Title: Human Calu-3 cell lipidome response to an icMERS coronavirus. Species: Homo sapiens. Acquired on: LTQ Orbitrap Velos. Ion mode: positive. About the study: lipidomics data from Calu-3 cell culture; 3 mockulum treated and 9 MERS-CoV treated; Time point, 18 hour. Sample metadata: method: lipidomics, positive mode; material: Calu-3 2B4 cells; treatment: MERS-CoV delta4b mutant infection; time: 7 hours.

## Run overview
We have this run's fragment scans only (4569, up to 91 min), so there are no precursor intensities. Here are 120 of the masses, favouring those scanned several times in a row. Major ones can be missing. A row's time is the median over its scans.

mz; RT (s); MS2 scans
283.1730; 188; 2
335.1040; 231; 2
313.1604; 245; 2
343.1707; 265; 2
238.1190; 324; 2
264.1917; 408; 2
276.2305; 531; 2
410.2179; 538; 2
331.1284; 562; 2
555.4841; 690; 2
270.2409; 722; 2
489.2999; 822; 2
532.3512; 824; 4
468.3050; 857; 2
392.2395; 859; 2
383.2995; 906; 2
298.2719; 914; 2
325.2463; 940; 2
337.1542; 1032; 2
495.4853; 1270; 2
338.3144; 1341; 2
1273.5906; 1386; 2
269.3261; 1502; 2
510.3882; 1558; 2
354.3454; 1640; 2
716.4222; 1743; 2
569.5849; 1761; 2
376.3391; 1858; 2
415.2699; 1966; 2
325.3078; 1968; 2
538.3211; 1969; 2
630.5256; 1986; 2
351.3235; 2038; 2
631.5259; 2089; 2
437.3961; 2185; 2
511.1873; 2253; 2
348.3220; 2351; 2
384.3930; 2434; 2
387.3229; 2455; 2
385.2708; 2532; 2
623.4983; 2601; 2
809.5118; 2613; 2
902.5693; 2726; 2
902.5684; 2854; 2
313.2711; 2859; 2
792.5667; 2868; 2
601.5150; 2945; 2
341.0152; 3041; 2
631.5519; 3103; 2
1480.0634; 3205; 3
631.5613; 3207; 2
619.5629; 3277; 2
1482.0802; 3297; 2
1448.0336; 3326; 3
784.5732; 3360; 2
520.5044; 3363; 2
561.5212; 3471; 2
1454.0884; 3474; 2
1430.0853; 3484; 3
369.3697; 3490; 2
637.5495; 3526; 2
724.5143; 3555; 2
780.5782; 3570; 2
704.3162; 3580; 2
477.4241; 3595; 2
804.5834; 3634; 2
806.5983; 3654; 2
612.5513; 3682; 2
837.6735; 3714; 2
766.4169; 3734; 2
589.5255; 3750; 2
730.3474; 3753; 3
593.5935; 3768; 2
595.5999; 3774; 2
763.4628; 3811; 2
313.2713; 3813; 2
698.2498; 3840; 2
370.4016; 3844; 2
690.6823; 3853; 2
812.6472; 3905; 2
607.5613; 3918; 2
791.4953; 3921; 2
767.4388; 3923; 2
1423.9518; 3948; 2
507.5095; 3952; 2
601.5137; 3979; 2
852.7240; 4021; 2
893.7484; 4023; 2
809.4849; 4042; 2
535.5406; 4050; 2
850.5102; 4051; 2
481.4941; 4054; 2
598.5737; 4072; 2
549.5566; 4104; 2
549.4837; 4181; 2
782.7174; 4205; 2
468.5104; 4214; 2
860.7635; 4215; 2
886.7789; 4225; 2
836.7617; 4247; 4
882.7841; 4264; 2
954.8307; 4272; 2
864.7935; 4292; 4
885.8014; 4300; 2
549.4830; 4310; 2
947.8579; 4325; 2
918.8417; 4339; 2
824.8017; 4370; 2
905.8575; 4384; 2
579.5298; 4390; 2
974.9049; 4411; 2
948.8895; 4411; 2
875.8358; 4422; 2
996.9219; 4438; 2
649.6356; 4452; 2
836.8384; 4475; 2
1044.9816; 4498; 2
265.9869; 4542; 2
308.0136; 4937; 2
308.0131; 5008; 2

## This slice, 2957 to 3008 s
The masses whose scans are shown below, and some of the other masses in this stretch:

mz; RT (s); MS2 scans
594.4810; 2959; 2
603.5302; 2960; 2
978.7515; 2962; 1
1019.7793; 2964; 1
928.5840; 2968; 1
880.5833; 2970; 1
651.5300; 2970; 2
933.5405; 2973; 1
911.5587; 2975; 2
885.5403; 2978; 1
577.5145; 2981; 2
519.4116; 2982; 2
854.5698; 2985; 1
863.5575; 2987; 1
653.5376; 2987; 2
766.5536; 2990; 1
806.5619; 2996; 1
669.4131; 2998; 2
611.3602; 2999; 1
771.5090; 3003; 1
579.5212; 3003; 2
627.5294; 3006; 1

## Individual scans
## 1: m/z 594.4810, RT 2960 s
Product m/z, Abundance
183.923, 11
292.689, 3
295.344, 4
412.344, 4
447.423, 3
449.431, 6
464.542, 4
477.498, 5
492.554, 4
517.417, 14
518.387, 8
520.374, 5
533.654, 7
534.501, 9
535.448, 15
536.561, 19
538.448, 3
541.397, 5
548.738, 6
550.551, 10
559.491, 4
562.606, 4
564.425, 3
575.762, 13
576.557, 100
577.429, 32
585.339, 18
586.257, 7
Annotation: The ion is C32H69NO6P+. This scan alone may not settle the call.

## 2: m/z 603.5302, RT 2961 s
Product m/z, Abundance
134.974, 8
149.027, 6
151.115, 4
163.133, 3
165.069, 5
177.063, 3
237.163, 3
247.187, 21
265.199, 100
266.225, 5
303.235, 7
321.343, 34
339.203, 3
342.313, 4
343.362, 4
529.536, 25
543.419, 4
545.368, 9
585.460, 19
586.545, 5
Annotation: The ion is C39H71O4+. This scan alone may not settle the call.

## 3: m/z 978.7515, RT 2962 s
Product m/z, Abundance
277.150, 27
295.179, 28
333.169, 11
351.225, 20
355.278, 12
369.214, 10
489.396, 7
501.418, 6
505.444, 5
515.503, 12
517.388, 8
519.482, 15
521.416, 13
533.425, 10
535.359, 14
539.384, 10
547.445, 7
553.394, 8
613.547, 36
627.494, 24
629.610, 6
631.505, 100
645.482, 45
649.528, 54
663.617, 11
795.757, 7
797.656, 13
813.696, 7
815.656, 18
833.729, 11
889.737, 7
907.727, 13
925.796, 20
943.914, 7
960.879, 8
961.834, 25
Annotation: Ion formula probably C57H104NO11+. This scan alone may not settle the call.

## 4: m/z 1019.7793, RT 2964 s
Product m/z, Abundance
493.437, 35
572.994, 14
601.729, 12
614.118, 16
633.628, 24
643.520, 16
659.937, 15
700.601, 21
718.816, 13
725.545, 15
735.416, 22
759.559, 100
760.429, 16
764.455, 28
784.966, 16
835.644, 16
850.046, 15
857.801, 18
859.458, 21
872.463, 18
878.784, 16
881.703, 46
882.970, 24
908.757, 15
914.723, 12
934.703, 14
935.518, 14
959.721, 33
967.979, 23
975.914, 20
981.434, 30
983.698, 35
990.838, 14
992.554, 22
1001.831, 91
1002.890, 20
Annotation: Ion formula probably C59H107N2O11+. Another ion of the same compound would help confirm this.

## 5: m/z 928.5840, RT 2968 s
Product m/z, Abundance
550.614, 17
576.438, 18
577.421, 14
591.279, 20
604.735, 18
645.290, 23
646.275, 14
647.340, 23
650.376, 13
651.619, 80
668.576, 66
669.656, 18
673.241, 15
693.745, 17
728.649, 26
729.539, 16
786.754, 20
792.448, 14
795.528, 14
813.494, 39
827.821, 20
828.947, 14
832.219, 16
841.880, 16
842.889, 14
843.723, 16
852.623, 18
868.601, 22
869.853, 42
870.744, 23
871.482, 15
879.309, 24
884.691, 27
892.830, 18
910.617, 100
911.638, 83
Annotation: Ion formula probably C49H87NO13P+.

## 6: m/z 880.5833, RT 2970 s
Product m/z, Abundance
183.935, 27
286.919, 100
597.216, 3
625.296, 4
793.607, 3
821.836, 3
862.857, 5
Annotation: Ion formula probably C45H87NO13P+. Another ion of the same compound would help confirm this. Some main peaks are unassigned, so the spectrum may be mixed.

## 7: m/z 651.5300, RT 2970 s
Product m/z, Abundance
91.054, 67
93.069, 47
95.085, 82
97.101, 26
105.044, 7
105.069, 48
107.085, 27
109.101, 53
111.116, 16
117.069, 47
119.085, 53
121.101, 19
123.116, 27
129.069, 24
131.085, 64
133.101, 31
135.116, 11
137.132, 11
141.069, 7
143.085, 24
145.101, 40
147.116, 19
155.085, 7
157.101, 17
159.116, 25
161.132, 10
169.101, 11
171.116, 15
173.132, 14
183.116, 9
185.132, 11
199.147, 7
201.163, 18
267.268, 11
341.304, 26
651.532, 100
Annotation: The ion is C43H71O4+. Class: Glycerolipids.
Assigned peaks:
- 651.532 precursor
- 341.304 C21H41O3+
- 267.268 C18H35O+
- 201.163 C15H21+
- 199.147 C15H19+
- 185.132 C14H17+
- 183.116 C14H15+
- 173.132 C13H17+
- 171.116 C13H15+
- 169.101 C13H13+
- 161.132 C12H17+
- 159.116 C12H15+
- 157.101 C12H13+
- 155.085 C12H11+
- 147.116 C11H15+
- 145.101 C11H13+
- 143.085 C11H11+
- 141.069 C11H9+
- 137.132 C10H17+
- 135.116 C10H15+
- 133.101 C10H13+
- 131.085 C10H11+
- 129.069 C10H9+
- 123.116 C9H15+
- 121.101 C9H13+
- 119.085 C9H11+
- 117.069 C9H9+
- 111.116 C8H15+
- 109.101 C8H13+
- 107.085 C8H11+
- 105.069 C8H9+
- 97.101 C7H13+
- 95.085 C7H11+
- 93.069 C7H9+
- 91.054 C7H7+

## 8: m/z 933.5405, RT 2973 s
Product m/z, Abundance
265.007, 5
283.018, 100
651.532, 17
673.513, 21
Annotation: [M+Na]+ of PI 40:6, C49H83O13P.
Assigned peaks:
- 283.018 C6H13NaO9P+
- 265.007 C6H11NaO8P+

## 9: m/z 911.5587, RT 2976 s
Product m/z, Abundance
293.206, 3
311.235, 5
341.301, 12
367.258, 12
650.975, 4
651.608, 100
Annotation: Appears at about the same time as scan 8, and the two masses fit one molecule, C49H83O13P, as [M+Na]+ there and [M+H]+ here. That would make the ion C49H84O13P+.
Assigned peaks:
- 651.608 C45H79O2+
- 367.258 C18H40O5P+
- 311.235 C22H31O+

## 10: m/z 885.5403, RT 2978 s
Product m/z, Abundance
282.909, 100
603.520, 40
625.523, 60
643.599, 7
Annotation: Ion C45H83NaO13P+, likely [M+Na]+ of C45H83O13P; structure open. This scan alone may not settle the call.

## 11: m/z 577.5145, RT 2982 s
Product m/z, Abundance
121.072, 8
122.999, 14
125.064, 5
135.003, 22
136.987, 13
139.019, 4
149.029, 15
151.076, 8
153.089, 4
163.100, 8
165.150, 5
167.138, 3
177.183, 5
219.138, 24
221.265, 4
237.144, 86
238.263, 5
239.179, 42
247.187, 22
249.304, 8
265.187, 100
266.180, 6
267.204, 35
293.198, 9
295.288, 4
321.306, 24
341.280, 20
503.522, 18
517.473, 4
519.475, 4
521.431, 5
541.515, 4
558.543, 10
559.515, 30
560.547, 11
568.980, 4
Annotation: The ion is C37H69O4+. This scan alone may not settle the call.

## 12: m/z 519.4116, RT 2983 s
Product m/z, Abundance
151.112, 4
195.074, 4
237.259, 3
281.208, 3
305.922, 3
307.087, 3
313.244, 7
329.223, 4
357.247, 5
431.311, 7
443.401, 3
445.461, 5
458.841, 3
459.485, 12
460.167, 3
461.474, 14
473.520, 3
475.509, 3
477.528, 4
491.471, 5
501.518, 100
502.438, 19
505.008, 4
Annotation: Ion formula probably C31H55N2O4+. This scan alone may not settle the call.

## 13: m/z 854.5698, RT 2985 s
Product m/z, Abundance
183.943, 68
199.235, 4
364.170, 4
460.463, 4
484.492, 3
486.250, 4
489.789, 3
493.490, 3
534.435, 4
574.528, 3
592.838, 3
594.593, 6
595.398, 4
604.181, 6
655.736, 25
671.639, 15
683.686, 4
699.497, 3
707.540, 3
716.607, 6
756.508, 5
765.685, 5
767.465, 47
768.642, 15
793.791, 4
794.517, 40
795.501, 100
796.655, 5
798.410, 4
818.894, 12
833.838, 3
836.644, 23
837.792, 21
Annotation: Ion formula probably C43H85NO13P+. Another ion of the same compound would help confirm this.
Assigned peaks:
- 795.501 C40H76O13P+
- 794.517 C40H77NO12P+
- 767.465 C38H72O13P+
- 594.593 C42H76N+
- 534.435 C29H60NO7+

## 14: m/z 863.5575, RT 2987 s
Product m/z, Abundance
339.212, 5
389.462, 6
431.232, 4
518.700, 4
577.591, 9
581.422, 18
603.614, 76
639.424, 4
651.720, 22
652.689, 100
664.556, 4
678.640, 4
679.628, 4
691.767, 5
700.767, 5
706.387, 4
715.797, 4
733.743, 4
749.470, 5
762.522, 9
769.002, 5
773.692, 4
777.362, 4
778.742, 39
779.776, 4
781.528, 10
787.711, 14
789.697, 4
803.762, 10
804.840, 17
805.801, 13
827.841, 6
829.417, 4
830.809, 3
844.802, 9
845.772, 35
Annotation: Ion formula probably C45H84O13P+. Another ion of the same compound would help confirm this. Some main peaks are unassigned, so the spectrum may be mixed.

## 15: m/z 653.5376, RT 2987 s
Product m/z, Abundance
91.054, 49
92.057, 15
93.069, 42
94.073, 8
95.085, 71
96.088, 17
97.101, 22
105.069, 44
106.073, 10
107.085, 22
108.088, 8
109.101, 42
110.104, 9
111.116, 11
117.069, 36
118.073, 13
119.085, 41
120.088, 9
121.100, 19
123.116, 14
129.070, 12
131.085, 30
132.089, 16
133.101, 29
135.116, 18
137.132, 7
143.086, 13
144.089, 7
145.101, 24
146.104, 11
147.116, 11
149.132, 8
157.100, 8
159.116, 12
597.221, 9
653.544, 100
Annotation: Small ions: 159.116 C12H15+, 157.100 C12H13+, 149.132 C11H17+, 147.116 C11H15+, 145.101 C11H13+, 143.086 C11H11+, 137.132 C10H17+, 135.116 C10H15+, 133.101 C10H13+, 131.085 C10H11+, 129.070 C10H9+, 123.116 C9H15+, 121.100 C9H13+, 119.085 C9H11+, 117.069 C9H9+, 111.116 C8H15+, 109.101 C8H13+, 107.085 C8H11+, 105.069 C8H9+, 97.101 C7H13+, 95.085 C7H11+, 93.069 C7H9+, 91.054 C7H7+. Often a marker: 91.054 (benzyl or tropylium); isomers are possible. Formula: undetermined. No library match.

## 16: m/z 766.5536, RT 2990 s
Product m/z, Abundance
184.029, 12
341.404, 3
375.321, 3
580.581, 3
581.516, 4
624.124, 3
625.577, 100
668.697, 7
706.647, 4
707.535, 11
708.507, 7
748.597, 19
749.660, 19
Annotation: Ion formula probably C40H81NO10P+.

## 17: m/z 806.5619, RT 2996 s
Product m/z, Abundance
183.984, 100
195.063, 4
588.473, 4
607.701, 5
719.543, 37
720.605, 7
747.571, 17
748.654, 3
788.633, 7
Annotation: Ion formula probably C46H81NO8P+. Some main peaks are unassigned, so the spectrum may be mixed.

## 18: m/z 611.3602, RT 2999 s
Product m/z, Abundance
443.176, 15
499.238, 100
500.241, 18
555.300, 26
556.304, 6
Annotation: Ion formula probably C40H52O3P+. Class: Benzene and substituted derivatives.
Assigned peaks:
- 555.300 C36H44O3P+
- 499.238 C32H36O3P+
- 443.176 C28H28O3P+
Candidates for C40H51O3P [M+H]+, with the chance of each:
- CC(C)(C)c1ccc(OP(Oc2ccc(-c3ccccc3)cc2)Oc2ccc(C(C)(C)C)cc2C(C)(C)C)c(C(C)(C)C)c1 (in silico) (0.10)
- not listed (0.90)

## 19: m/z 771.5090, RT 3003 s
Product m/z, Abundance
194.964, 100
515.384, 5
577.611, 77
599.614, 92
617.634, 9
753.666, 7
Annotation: Ion formula probably C40H77NaO10P+. Another ion of the same compound would help confirm this. Some main peaks are unassigned, so the spectrum may be mixed.

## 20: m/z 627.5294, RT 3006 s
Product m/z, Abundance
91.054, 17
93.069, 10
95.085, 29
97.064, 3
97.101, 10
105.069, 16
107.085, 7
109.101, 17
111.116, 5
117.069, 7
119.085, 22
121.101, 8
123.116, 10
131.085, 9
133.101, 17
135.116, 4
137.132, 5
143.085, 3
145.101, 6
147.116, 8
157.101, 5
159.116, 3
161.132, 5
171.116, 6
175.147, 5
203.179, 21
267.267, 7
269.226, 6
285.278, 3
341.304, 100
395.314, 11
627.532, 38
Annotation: Ion formula probably C41H71O4+.
Assigned peaks:
- 627.532 precursor
- 395.314 C24H43O4+
- 341.304 C21H41O3+
- 269.226 C20H29+
- 267.267 C18H35O+
- 203.179 C15H23+
- 175.147 C13H19+
- 171.116 C13H15+
- 161.132 C12H17+
- 157.101 C12H13+
- 147.116 C11H15+
- 145.101 C11H13+
- 137.132 C10H17+
- 135.116 C10H15+
- 133.101 C10H13+
- 131.085 C10H11+
- 123.116 C9H15+
- 121.101 C9H13+
- 119.085 C9H11+
- 117.069 C9H9+
- 111.116 C8H15+
- 109.101 C8H13+
- 107.085 C8H11+
- 105.069 C8H9+
- 97.101 C7H13+
- 95.085 C7H11+
- 93.069 C7H9+
- 91.054 C7H7+

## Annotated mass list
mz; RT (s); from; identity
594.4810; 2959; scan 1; probably C32H69NO6P+
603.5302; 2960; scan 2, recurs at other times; probably C39H71O4+ (perhaps background, or a peak's tail)
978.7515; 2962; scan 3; tentatively C57H104NO11+
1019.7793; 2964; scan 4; tentatively C59H107N2O11+
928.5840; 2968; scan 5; tentatively C49H87NO13P+
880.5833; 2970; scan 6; tentatively C45H87NO13P+ (the spectrum may be mixed)
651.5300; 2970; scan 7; C43H71O4+
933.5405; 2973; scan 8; PI 40:6, C49H83O13P [M+Na]+
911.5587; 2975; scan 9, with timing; probably [M+H]+ of the molecule that gives 933.5405 (PI 40:6)
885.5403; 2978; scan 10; probably C45H83O13P [M+Na]+
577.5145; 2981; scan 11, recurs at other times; probably C37H69O4+ (perhaps background, or a peak's tail)
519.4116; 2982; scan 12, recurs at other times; tentatively C31H55N2O4+ (perhaps background, or a peak's tail)
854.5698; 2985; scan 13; tentatively C43H85NO13P+
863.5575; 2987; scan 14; tentatively C45H84O13P+ (the spectrum may be mixed)
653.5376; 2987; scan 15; unknown
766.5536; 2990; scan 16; tentatively C40H81NO10P+
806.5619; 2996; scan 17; tentatively C46H81NO8P+ (the spectrum may be mixed)
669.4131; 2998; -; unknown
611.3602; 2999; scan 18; tentatively C40H52O3P+
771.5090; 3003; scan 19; tentatively C40H77NaO10P+ (the spectrum may be mixed)
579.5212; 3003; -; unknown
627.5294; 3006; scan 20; tentatively C41H71O4+

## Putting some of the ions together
- At 2973 s, 2 masses probably come from one molecule, PI 40:6 (C49H83O13P): 933.5405 [M+Na]+ and 911.5587 [M+H]+.